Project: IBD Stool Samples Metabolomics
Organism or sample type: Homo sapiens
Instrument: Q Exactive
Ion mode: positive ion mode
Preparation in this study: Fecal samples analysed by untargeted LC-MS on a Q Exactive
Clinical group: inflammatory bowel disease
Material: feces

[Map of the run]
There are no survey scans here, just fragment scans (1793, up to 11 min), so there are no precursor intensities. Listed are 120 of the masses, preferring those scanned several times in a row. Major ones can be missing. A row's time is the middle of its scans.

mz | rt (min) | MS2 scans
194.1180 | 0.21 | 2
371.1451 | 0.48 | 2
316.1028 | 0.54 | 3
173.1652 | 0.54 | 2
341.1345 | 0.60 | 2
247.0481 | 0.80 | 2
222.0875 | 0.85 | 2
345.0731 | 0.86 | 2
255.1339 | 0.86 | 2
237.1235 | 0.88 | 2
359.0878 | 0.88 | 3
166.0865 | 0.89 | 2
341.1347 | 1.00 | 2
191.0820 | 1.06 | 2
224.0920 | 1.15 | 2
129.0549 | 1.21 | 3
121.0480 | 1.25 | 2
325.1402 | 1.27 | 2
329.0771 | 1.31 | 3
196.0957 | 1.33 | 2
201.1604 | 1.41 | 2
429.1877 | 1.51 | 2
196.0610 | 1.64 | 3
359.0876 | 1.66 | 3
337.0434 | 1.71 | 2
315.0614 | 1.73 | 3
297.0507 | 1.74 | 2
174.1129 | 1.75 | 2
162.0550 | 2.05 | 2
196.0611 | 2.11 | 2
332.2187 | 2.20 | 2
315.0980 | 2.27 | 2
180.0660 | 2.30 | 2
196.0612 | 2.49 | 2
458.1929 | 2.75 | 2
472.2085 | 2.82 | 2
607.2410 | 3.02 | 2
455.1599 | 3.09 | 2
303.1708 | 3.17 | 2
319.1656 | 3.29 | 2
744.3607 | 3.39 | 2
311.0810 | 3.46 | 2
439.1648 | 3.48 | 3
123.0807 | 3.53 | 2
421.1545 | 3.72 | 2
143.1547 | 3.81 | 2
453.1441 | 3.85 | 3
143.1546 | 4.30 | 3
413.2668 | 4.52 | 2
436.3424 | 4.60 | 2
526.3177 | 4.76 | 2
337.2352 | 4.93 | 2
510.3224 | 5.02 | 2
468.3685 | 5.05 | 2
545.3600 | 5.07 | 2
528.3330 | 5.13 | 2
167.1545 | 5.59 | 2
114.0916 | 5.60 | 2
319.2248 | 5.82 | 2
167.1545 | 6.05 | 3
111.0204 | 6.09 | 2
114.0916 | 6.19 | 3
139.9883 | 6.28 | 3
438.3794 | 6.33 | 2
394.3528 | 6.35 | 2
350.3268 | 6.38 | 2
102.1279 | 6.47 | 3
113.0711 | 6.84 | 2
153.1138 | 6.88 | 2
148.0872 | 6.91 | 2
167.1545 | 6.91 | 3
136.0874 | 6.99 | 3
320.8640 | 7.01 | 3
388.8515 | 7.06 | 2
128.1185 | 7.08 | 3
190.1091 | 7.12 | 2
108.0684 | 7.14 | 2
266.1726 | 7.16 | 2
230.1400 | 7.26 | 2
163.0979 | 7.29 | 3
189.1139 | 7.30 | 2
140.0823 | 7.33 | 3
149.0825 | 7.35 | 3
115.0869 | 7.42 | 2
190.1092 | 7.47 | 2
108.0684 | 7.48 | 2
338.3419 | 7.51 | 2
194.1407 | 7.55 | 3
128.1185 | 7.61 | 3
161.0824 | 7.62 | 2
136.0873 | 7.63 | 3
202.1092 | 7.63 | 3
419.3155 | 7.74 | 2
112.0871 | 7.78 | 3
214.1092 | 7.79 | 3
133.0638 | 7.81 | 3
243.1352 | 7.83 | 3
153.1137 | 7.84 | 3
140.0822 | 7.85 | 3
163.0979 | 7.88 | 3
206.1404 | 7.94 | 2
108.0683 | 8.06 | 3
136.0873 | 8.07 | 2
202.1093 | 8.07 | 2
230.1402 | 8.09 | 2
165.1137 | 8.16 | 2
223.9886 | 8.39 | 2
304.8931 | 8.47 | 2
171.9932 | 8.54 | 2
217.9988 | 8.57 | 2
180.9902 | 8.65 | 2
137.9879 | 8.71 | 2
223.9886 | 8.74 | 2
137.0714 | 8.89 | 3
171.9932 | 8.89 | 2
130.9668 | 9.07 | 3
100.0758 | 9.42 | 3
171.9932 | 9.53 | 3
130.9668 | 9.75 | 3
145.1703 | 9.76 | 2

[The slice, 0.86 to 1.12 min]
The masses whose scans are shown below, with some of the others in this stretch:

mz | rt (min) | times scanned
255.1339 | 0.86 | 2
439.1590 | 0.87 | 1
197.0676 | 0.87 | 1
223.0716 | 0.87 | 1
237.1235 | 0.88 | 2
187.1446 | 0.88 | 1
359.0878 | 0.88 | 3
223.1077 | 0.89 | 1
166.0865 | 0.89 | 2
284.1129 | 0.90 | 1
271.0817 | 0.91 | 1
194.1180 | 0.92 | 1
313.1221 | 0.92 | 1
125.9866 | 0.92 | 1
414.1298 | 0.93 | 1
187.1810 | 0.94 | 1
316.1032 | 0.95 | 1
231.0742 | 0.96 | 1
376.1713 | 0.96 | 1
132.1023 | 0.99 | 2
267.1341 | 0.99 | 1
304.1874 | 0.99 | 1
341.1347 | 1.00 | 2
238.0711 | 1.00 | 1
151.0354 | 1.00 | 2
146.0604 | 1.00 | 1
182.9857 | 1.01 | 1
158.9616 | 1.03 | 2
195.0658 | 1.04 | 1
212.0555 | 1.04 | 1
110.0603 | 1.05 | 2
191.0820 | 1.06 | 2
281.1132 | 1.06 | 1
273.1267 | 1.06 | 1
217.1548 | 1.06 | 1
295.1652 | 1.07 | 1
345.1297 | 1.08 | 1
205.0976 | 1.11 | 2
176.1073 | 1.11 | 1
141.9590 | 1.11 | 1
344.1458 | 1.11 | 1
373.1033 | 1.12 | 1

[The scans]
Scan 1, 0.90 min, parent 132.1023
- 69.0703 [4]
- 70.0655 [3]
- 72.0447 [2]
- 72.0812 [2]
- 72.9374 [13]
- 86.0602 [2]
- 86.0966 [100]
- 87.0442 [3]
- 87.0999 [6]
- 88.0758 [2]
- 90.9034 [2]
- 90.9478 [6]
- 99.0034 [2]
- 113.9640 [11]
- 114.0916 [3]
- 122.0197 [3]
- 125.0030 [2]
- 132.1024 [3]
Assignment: C6H14NO2+; most likely C6H13NO2 as [M+H]+. No structure assigned. Estimated probability 0.99. Class: Carboxylic acids and derivatives.
Candidates for C6H13NO2 [M+H]+, with the chance of each: Leucine, CC(C)CC(N)C(=O)O 0.29 | Isoleucine, CCC(C)C(N)C(=O)O 0.12 | Norleucine, CCCCC(N)C(=O)O 0.05 | not listed 0.54
Annotated peaks: 132.1024 C6H14NO2+ precursor | 86.0966 C5H12N+ (CH2O2 lost) | 69.0703 C5H9+ (CH5NO2 lost)

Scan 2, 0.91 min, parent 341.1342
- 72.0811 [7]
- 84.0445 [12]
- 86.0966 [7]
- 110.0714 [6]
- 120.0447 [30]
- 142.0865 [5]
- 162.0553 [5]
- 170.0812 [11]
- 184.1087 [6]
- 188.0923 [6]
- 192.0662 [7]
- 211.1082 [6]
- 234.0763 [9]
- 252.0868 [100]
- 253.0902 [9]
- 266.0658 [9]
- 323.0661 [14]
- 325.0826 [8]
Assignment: C15H21N2O7+; most likely C15H20N2O7 as [M+H]+. No structure assigned. A better scan would help confirm this. Estimated probability 0.86.
Candidates for C15H20N2O7 [M+H]+, with the chance of each: CC(NC(=O)c1ccc(NC2OCC(O)C(O)C2O)cc1)C(=O)O (in silico) 0.12 | not listed 0.88
Annotated peaks: 266.0658 C12H12NO6+ (C3H9NO lost) | 252.0868 C12H14NO5+ (C3H7NO2 lost) | 234.0763 C12H12NO4+ (C3H9NO3 lost) | 211.1082 C10H15N2O3+ (C5H6O4 lost) | 192.0662 C10H10NO3+ (C5H11NO4 lost) | 188.0923 C8H14NO4+ (C7H7NO3 lost) | 170.0812 C8H12NO3+ (C7H9NO4 lost) | 162.0553 C9H8NO2+ (C6H13NO5 lost) | 142.0865 C7H12NO2+ (C8H9NO5 lost) | 120.0447 C7H6NO+ | 86.0966 C5H12N+ | 84.0445 C4H6NO+ | 72.0811 C4H10N+

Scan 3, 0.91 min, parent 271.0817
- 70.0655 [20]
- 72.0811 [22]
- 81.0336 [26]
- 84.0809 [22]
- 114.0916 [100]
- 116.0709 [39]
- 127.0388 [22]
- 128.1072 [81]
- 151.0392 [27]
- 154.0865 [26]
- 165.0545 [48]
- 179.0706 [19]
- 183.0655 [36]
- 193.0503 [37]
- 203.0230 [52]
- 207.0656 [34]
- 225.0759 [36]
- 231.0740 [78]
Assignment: Losses from the precursor: CH2O2 to 225.0759, CH2O2 + H2O to 207.0656. Low-mass fragments fit 116.0709 C5H10NO2+, 84.0809 C5H10N+, 81.0336 C5H5O+, 70.0655 C4H8N+.

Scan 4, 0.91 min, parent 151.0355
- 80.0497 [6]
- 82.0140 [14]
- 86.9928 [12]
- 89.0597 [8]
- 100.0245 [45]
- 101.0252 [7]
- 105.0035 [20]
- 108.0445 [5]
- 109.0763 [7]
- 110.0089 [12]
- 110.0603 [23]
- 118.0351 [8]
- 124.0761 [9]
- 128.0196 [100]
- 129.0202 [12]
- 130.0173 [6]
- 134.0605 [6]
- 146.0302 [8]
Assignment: Probably not a sample metabolite as such: magnesium adduct ion, MgC5H7N2O2+. A better scan would help confirm this. Estimated probability 0.77.

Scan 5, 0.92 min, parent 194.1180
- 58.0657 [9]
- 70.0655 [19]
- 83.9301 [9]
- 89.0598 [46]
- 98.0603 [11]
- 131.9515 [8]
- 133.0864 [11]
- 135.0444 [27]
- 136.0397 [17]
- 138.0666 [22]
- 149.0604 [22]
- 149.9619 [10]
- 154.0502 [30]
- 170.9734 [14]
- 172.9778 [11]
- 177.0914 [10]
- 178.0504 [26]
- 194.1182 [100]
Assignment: The ion is C11H16NO2+. Estimated probability 0.99.
Annotated peaks: 194.1182 C11H16NO2+ precursor | 177.0914 C11H13O2+ (NH3 lost) | 149.0604 C9H9O2+ (C2H7N lost) | 136.0397 C7H6NO2+ (C4H10 lost) | 135.0444 C8H7O2+ (C3H9N lost) | 98.0603 C5H8NO+ (C6H8O lost) | 70.0655 C4H8N+ (C7H8O2 lost) | 58.0657 C3H8N+ (C8H8O2 lost)

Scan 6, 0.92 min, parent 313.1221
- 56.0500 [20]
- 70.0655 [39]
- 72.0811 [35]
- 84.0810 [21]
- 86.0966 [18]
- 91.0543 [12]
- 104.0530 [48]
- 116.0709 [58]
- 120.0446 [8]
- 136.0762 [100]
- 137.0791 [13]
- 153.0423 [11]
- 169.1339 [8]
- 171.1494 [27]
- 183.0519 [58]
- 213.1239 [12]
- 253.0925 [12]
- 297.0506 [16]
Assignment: [M+H]+ of C14H20N2O4S; probably Methionyl-tyrosine, CSCCC(N)C(=O)NC(Cc1ccc(O)cc1)C(=O)O or a near isomer. Estimated probability 0.72.
Annotated peaks: 213.1239 C10H17N2O3+ (C4H4OS lost) | 169.1339 C9H17N2O+ (C5H4O3S lost) | 153.0423 C7H7NO3+• | 136.0762 C8H10NO+ (C6H11NO3S lost) | 120.0446 C7H6NO+ (C7H15NO3S lost) | 116.0709 C5H10NO2+ (C9H11NO2S lost) | 104.0530 C4H10NS+ | 91.0543 C7H7+ | 86.0966 C5H12N+ | 84.0810 C5H10N+ | 72.0811 C4H10N+ | 70.0655 C4H8N+ | 56.0500 C3H6N+

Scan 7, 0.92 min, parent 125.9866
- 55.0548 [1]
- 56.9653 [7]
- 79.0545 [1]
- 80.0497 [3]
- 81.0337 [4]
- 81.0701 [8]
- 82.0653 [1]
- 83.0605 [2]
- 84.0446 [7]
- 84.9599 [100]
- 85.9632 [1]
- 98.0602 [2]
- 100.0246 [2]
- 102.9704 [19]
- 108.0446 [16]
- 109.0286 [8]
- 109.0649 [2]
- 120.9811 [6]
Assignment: Probably not a sample metabolite as such: calcium adduct ion, CaC3H4NO2+. Estimated probability 0.65.

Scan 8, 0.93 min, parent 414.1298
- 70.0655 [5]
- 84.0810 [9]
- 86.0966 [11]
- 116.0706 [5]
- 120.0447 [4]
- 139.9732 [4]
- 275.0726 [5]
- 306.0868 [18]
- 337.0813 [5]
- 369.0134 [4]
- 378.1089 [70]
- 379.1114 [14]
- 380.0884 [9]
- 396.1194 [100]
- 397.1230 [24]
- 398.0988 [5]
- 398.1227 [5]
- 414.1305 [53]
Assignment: Tentative formulas, best first: C20H20N3O7+ 0.79. If right, neutral C20H19N3O7, [M+H]+. Assuming C20H20N3O7+: assigned product ions: 398.0988 C19H16N3O7+, 396.1194 C20H18N3O6+, 380.0884 C19H14N3O6+, 378.1089 C20H16N3O5+, 337.0813 C18H13N2O5+, 306.0868 C17H12N3O3+, 120.0447 C7H6NO+, 116.0706 C5H10NO2+, 86.0966 C5H12N+, 84.0810 C5H10N+, 70.0655 C4H8N+. Losses from the precursor: H2O to 396.1194, 2 H2O to 378.1089.

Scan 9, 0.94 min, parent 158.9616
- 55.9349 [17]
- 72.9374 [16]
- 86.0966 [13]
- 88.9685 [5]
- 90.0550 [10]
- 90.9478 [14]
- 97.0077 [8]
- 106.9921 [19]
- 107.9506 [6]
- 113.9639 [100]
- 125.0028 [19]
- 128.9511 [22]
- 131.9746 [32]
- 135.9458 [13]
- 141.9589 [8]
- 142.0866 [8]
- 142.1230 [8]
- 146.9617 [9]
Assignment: Likely salt cluster ion. Estimated probability 0.80.

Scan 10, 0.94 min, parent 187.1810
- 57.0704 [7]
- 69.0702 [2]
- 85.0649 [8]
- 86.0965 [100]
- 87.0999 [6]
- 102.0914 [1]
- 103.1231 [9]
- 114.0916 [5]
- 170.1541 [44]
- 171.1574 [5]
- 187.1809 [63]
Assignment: C10H23N2O+; most likely C10H22N2O as [M+H]+. No structure assigned. Estimated probability 0.99.
Candidates for C10H22N2O [M+H]+, with the chance of each: C5:0 Cadaverine, CCCCC(=O)NCCCCCN (in silico) 0.06 | N-(5-aminopentyl)-3-methylbutanamide, CC(C)CC(=O)NCCCCCN (in silico) 0.05 | not listed 0.89
Annotated peaks: 187.1809 C10H23N2O+ precursor | 170.1541 C10H20NO+ (NH3 lost) | 114.0916 C6H12NO+ (C4H11N lost) | 103.1231 C5H15N2+ (C5H8O lost) | 86.0965 C5H12N+ (C5H11NO lost) | 85.0649 C5H9O+ (C5H14N2 lost) | 57.0704 C4H9+ (C6H14N2O lost)

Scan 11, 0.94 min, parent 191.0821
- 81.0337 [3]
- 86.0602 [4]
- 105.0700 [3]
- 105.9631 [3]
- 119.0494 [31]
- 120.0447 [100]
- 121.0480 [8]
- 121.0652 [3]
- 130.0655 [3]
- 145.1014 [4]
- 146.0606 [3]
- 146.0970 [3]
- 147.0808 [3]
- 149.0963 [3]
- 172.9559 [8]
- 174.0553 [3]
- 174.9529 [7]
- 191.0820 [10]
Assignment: [M+H]+ of C10H10N2O2; best candidate, uncertain: 3-methyl-3,4-dihydro-1H-1,4-benzodiazepine-2,5-dione, CC1NC(=O)c2ccccc2NC1=O. Estimated probability 0.55.
Candidates for C10H10N2O2 [M+H]+, with the chance of each: 3-methyl-3,4-dihydro-1H-1,4-benzodiazepine-2,5-dione, CC1NC(=O)c2ccccc2NC1=O 0.55 | not listed 0.45
Annotated peaks: 191.0820 C10H11N2O2+ precursor | 120.0447 C7H6NO+ (C3H5NO lost) | 119.0494 C8H7O+ (C2H4N2O lost)

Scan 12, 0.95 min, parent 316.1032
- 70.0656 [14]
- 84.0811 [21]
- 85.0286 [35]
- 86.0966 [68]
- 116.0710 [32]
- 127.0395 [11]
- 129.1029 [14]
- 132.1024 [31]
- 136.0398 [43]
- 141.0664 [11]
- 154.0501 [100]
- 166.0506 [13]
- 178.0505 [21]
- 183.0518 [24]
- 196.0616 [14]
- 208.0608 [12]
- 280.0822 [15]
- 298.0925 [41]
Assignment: C13H18NO8+; most likely C13H17NO8 as [M+H]+. No structure assigned. Estimated probability 0.94.
Candidates for C13H17NO8 [M+H]+, with the chance of each: O=C(O)c1cc(NC2OC(CO)C(O)C(O)C2O)ccc1O 0.09 | O=C(O)c1ccc(NC2OC(CO)C(O)C(O)C2O)cc1O 0.08 | O=C(O)c1ccc(O)c(NC2OC(CO)C(O)C(O)C2O)c1 (in silico) 0.05 | not listed 0.78
Annotated peaks: 298.0925 C13H16NO7+ (H2O lost) | 280.0822 C13H14NO6+ (2 H2O lost) | 208.0608 C10H10NO4+ (C3H8O4 lost) | 196.0616 C9H10NO4+ (C4H8O4 lost) | 178.0505 C9H8NO3+ (C4H10O5 lost) | 166.0506 C8H8NO3+ (C5H10O5 lost) | 154.0501 C7H8NO3+ (C6H10O5 lost) | 136.0398 C7H6NO2+ (C6H12O6 lost) | 132.1024 C6H14NO2+ (C7H4O6 lost) | 127.0395 C6H7O3+ (C7H11NO5 lost) | 116.0710 C5H10NO2+ | 86.0966 C5H12N+ | 85.0286 C4H5O2+ | 84.0811 C5H10N+ | 70.0656 C4H8N+

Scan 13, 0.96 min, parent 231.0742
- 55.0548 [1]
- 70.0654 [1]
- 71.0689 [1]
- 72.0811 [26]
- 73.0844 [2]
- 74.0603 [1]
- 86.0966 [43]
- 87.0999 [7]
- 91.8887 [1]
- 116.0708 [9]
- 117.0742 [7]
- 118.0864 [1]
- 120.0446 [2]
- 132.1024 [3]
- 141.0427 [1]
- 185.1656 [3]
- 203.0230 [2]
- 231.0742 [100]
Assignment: The ion is C10H12N2NaO3+. Another ion of the same compound would help confirm this.

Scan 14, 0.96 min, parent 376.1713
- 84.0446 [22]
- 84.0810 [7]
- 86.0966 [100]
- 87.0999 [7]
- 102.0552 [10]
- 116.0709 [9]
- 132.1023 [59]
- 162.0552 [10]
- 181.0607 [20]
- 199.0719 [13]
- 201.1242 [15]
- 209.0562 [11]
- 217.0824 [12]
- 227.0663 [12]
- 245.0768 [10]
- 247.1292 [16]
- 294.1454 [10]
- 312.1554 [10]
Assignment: Tentatively Glu-Asp-Ile, CCC(C)C(NC(=O)C(CC(=O)O)NC(=O)C(N)CCC(=O)O)C(=O)O or a related isomer (C15H25N3O8, [M+H]+). Estimated probability 0.52.
Candidates for C15H25N3O8 [M+H]+, with the chance of each: Glu-Asp-Ile, CCC(C)C(NC(=O)C(CC(=O)O)NC(=O)C(N)CCC(=O)O)C(=O)O 0.28 | Glu-Asp-Leu, CC(C)CC(NC(=O)C(CC(=O)O)NC(=O)C(N)CCC(=O)O)C(=O)O 0.05 | not listed 0.67
Annotated peaks: 312.1554 C14H22N3O5+ (CH2O2 + H2O lost) | 294.1454 C14H20N3O4+ | 247.1292 C10H19N2O5+ (C5H7NO3 lost) | 245.0768 C9H13N2O6+ (C6H13NO2 lost) | 227.0663 C9H11N2O5+ (C6H15NO3 lost) | 217.0824 C8H13N2O5+ (C7H13NO3 lost) | 201.1242 C9H17N2O3+ (C6H9NO5 lost) | 199.0719 C8H11N2O4+ (C7H15NO4 lost) | 181.0607 C8H9N2O3+ (C7H17NO5 lost) | 162.0552 C9H8NO2+ | 132.1023 C6H14NO2+ | 116.0709 C5H10NO2+ | 102.0552 C4H8NO2+ | 86.0966 C5H12N+ | 84.0810 C5H10N+ | 84.0446 C4H6NO+

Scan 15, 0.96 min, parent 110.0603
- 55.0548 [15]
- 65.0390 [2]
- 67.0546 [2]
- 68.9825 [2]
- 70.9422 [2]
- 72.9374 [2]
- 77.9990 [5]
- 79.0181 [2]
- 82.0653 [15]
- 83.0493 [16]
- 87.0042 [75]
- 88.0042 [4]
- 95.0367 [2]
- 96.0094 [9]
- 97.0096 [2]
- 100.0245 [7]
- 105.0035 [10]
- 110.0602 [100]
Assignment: The ion is C6H8NO+. A better scan would help confirm this.

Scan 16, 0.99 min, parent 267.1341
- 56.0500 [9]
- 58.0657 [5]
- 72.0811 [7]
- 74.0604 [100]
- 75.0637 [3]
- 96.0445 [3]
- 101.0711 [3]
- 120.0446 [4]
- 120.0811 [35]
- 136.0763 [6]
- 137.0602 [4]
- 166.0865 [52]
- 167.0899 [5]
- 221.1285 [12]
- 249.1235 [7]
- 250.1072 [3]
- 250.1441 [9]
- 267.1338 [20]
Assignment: [M+H]+ of H-Thr-Phe-OH (C13H18N2O4); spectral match. CC(O)C(N)C(=O)NC(Cc1ccccc1)C(=O)O.
Annotated peaks: 267.1338 C13H19N2O4+ precursor | 249.1235 C13H17N2O3+ (H2O lost) | 221.1285 C12H17N2O2+ (CH2O2 lost) | 166.0865 C9H12NO2+ (*NC(Cc1ccccc1)C(=O)O) | 137.0602 C8H9O2+ (C5H10N2O2 lost) | 136.0763 C8H10NO+ (C5H9NO3 lost) | 120.0811 C8H10N+ phenylalanine immonium | 101.0711 C4H9N2O+ (C9H10O3 lost) | 74.0604 C3H8NO+ (C10H11NO3 lost) | 72.0811 C4H10N+ (C9H9NO4 lost) | 58.0657 C3H8N+ | 56.0500 C3H6N+

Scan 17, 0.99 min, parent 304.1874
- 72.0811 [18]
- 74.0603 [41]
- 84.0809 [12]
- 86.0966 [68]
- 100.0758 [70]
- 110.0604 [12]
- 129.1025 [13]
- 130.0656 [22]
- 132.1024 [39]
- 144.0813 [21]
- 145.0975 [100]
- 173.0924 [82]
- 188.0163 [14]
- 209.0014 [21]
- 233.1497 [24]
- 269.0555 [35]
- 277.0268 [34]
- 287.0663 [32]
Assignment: C13H26N3O5+; most likely C13H25N3O5 as [M+H]+. No structure assigned. Estimated probability 0.95.
Candidates for C13H25N3O5 [M+H]+, with the chance of each: Thr-Ala-Ile, CCC(C)C(NC(=O)C(C)NC(=O)C(N)C(C)O)C(=O)O 0.08 | Thr-Ala-Leu, CC(C)CC(NC(=O)C(C)NC(=O)C(N)C(C)O)C(=O)O 0.05 | Ala-Thr-Ile, CCC(C)C(NC(=O)C(NC(=O)C(C)N)C(C)O)C(=O)O 0.03 | not listed 0.84
Annotated peaks: 233.1497 C10H21N2O4+ (C3H5NO lost) | 173.0924 C7H13N2O3+ (C6H13NO2 lost) | 145.0975 C6H13N2O2+ (C7H13NO3 lost) | 144.0813 C10H10N+ | 132.1024 C6H14NO2+ (C7H12N2O3 lost) | 130.0656 C9H8N+ | 129.1025 C6H13N2O+ (C7H13NO4 lost) | 110.0604 C6H8NO+ (C7H18N2O4 lost) | 100.0758 C5H10NO+ | 86.0966 C5H12N+ | 84.0809 C5H10N+ | 74.0603 C3H8NO+ | 72.0811 C4H10N+

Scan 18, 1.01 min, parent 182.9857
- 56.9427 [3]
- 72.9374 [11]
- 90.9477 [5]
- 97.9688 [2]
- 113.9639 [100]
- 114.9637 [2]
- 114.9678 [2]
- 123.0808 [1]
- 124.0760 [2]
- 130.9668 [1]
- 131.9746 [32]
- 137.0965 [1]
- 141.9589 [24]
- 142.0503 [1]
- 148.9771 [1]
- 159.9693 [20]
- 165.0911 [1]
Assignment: Likely inorganic or metal-containing ion. Estimated probability 0.80.

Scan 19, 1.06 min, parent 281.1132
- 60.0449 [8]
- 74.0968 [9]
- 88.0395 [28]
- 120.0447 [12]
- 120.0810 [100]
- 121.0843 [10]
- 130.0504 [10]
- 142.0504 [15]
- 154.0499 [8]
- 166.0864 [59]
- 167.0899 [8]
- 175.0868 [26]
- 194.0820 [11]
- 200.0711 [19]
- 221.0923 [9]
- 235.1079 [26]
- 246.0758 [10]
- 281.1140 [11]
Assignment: Tentative: Asp-Phe (C13H16N2O5, [M+H]+), c1cccc(CC(N=C(O)C(N)CC(=O)O)C(=O)O)c1, or a close isomer.
Annotated peaks: 281.1140 C13H17N2O5+ precursor | 246.0758 C13H12NO4+ (H2O + NH3 lost) | 235.1079 C12H15N2O3+ (CH2O2 lost) | 221.0923 C11H13N2O3+ (C2H4O2 lost) | 200.0711 C12H10NO2+ | 175.0868 C10H11N2O+ (C3H6O4 lost) | 166.0864 C9H12NO2+ (C4H5NO3 lost) | 120.0810 C8H10N+ (C5H7NO5 lost) | 88.0395 C3H6NO2+ (C10H11NO3 lost)

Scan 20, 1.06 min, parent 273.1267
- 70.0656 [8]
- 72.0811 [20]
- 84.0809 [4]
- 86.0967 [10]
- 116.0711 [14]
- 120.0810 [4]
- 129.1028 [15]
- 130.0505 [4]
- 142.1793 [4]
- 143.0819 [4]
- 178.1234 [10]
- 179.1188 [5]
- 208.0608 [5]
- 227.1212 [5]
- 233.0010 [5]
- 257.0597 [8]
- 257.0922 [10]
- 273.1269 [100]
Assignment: Tentative composition C12H21N2O3S+. Estimated probability 0.68.
Annotated peaks: 273.1269 C12H21N2O3S+ precursor | 227.1212 C11H19N2OS+ (CH2O2 lost) | 179.1188 C10H15N2O+ (C2H6O2S lost) | 178.1234 C11H16NO+ (CH5NO2S lost) | 143.0819 C6H11N2O2+ (C6H10OS lost) | 130.0505 C5H8NO3+ (C7H13NS lost) | 129.1028 C6H13N2O+ (C6H8O2S lost) | 120.0810 C8H10N+ (C4H11NO3S lost) | 116.0711 C5H10NO2+ (C7H11NOS lost) | 86.0967 C5H12N+ (C7H9NO3S lost) | 84.0809 C5H10N+ (C7H11NO3S lost) | 72.0811 C4H10N+ | 70.0656 C4H8N+

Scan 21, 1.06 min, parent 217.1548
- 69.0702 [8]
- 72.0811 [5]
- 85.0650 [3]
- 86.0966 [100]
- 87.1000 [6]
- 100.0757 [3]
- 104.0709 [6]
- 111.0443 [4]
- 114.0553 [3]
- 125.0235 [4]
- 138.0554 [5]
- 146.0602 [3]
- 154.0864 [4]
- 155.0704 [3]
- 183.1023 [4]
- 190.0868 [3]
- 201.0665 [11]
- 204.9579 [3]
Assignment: C10H21N2O3+; most likely C10H20N2O3 as [M+H]+. No structure assigned. Estimated probability 0.94.
Annotated peaks: 111.0443 C6H7O2+ | 104.0709 C4H10NO2+ (C6H11NO lost) | 86.0966 C5H12N+ (C5H9NO3 lost) | 72.0811 C4H10N+ (C6H11NO3 lost) | 69.0702 C5H9+ (C5H12N2O3 lost)

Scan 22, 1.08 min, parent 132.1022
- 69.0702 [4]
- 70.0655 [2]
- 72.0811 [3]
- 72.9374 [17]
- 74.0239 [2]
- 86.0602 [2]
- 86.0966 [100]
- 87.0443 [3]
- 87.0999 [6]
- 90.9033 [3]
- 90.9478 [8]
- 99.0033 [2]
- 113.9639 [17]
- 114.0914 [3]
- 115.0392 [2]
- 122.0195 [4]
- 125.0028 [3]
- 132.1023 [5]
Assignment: C6H14NO2+; most likely C6H13NO2 as [M+H]+. No structure assigned. Estimated probability 0.99. Class: Carboxylic acids and derivatives.
Candidates for C6H13NO2 [M+H]+, with the chance of each: Leucine, CC(C)CC(N)C(=O)O 0.29 | Isoleucine, CCC(C)C(N)C(=O)O 0.12 | Norleucine, CCCCC(N)C(=O)O 0.05 | not listed 0.54
Annotated peaks: 132.1023 C6H14NO2+ precursor | 86.0966 C5H12N+ (CH2O2 lost)

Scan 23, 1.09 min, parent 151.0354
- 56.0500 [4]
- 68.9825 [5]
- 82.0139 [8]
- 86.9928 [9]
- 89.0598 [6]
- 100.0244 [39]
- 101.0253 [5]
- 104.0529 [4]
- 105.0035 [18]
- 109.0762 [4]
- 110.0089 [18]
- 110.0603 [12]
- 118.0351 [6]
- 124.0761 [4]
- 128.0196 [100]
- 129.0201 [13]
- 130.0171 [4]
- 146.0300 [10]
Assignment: Probably not a sample metabolite as such: magnesium adduct ion, MgC5H7N2O2+. Estimated probability 0.79.

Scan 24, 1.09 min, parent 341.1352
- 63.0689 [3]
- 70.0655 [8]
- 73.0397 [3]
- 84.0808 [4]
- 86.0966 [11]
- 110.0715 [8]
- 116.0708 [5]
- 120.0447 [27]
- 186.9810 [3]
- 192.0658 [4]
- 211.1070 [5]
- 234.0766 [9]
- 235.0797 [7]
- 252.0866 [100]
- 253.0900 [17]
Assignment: C15H21N2O7+; most likely C15H20N2O7 as [M+H]+. No structure assigned. Estimated probability 0.93.
Candidates for C15H20N2O7 [M+H]+, with the chance of each: CC(NC(=O)c1ccc(NC2OCC(O)C(O)C2O)cc1)C(=O)O (in silico) 0.15 | O=C(O)CCNC(=O)c1ccc(NC2OCC(O)C(O)C2O)cc1 (in silico) 0.03 | not listed 0.82
Annotated peaks: 252.0866 C12H14NO5+ (C3H7NO2 lost) | 234.0766 C12H12NO4+ (C3H9NO3 lost) | 192.0658 C10H10NO3+ (C5H11NO4 lost) | 120.0447 C7H6NO+ | 116.0708 C5H10NO2+ | 86.0966 C5H12N+ | 70.0655 C4H8N+

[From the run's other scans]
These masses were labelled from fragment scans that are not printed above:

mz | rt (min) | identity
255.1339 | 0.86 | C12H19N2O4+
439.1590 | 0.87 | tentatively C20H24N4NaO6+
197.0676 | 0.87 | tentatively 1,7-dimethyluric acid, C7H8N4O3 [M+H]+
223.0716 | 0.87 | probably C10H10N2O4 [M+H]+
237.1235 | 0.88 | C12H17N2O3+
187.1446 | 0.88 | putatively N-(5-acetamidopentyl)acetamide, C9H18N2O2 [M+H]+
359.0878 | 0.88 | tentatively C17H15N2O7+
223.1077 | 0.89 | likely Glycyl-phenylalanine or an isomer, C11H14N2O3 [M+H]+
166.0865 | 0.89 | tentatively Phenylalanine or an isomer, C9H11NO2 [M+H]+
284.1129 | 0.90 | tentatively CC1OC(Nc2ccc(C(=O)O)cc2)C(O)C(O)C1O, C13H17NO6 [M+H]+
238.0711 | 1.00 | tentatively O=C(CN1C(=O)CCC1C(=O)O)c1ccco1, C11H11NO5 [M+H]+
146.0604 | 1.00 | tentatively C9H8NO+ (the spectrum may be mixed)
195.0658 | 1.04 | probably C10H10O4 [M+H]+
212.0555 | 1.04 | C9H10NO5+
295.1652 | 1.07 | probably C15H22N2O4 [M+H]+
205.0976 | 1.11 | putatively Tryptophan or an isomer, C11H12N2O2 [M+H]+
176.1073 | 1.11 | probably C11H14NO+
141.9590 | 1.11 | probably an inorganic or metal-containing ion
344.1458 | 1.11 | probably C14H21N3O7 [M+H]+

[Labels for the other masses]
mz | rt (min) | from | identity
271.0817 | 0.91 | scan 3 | no label
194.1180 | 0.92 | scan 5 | C11H16NO2+
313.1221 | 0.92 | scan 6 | likely Methionyl-tyrosine or an isomer, C14H20N2O4S [M+H]+
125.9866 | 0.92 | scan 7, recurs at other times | probably a calcium adduct ion (perhaps background, or a peak's tail)
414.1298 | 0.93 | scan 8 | no label
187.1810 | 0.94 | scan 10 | probably C10H22N2O [M+H]+
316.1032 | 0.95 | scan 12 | probably C13H17NO8 [M+H]+
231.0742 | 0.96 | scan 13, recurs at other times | probably C10H12N2NaO3+ (perhaps background, or a peak's tail)
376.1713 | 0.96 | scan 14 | tentatively Glu-Asp-Ile or an isomer, C15H25N3O8 [M+H]+
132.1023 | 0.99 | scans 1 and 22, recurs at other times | probably C6H13NO2 [M+H]+ (perhaps background, or a peak's tail)
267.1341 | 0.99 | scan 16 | putatively H-Thr-Phe-OH, C13H18N2O4 [M+H]+
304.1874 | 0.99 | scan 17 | probably C13H25N3O5 [M+H]+
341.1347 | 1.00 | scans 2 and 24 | probably C15H20N2O7 [M+H]+
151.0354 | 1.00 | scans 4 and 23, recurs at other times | probably a magnesium adduct ion (perhaps background, or a peak's tail)
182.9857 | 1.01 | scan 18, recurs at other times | probably an inorganic or metal-containing ion (perhaps background, or a peak's tail)
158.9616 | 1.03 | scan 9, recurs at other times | probably a salt cluster ion (perhaps background, or a peak's tail)
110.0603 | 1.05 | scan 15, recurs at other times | probably C6H8NO+ (perhaps background, or a peak's tail)
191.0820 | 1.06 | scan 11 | tentatively 3-methyl-3,4-dihydro-1H-1,4-benzodiazepine-2,5-dione, C10H10N2O2 [M+H]+
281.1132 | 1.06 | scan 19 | tentatively Asp-Phe or an isomer, C13H16N2O5 [M+H]+
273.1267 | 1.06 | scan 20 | tentatively C12H21N2O3S+
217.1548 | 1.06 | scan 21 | probably C10H20N2O3 [M+H]+
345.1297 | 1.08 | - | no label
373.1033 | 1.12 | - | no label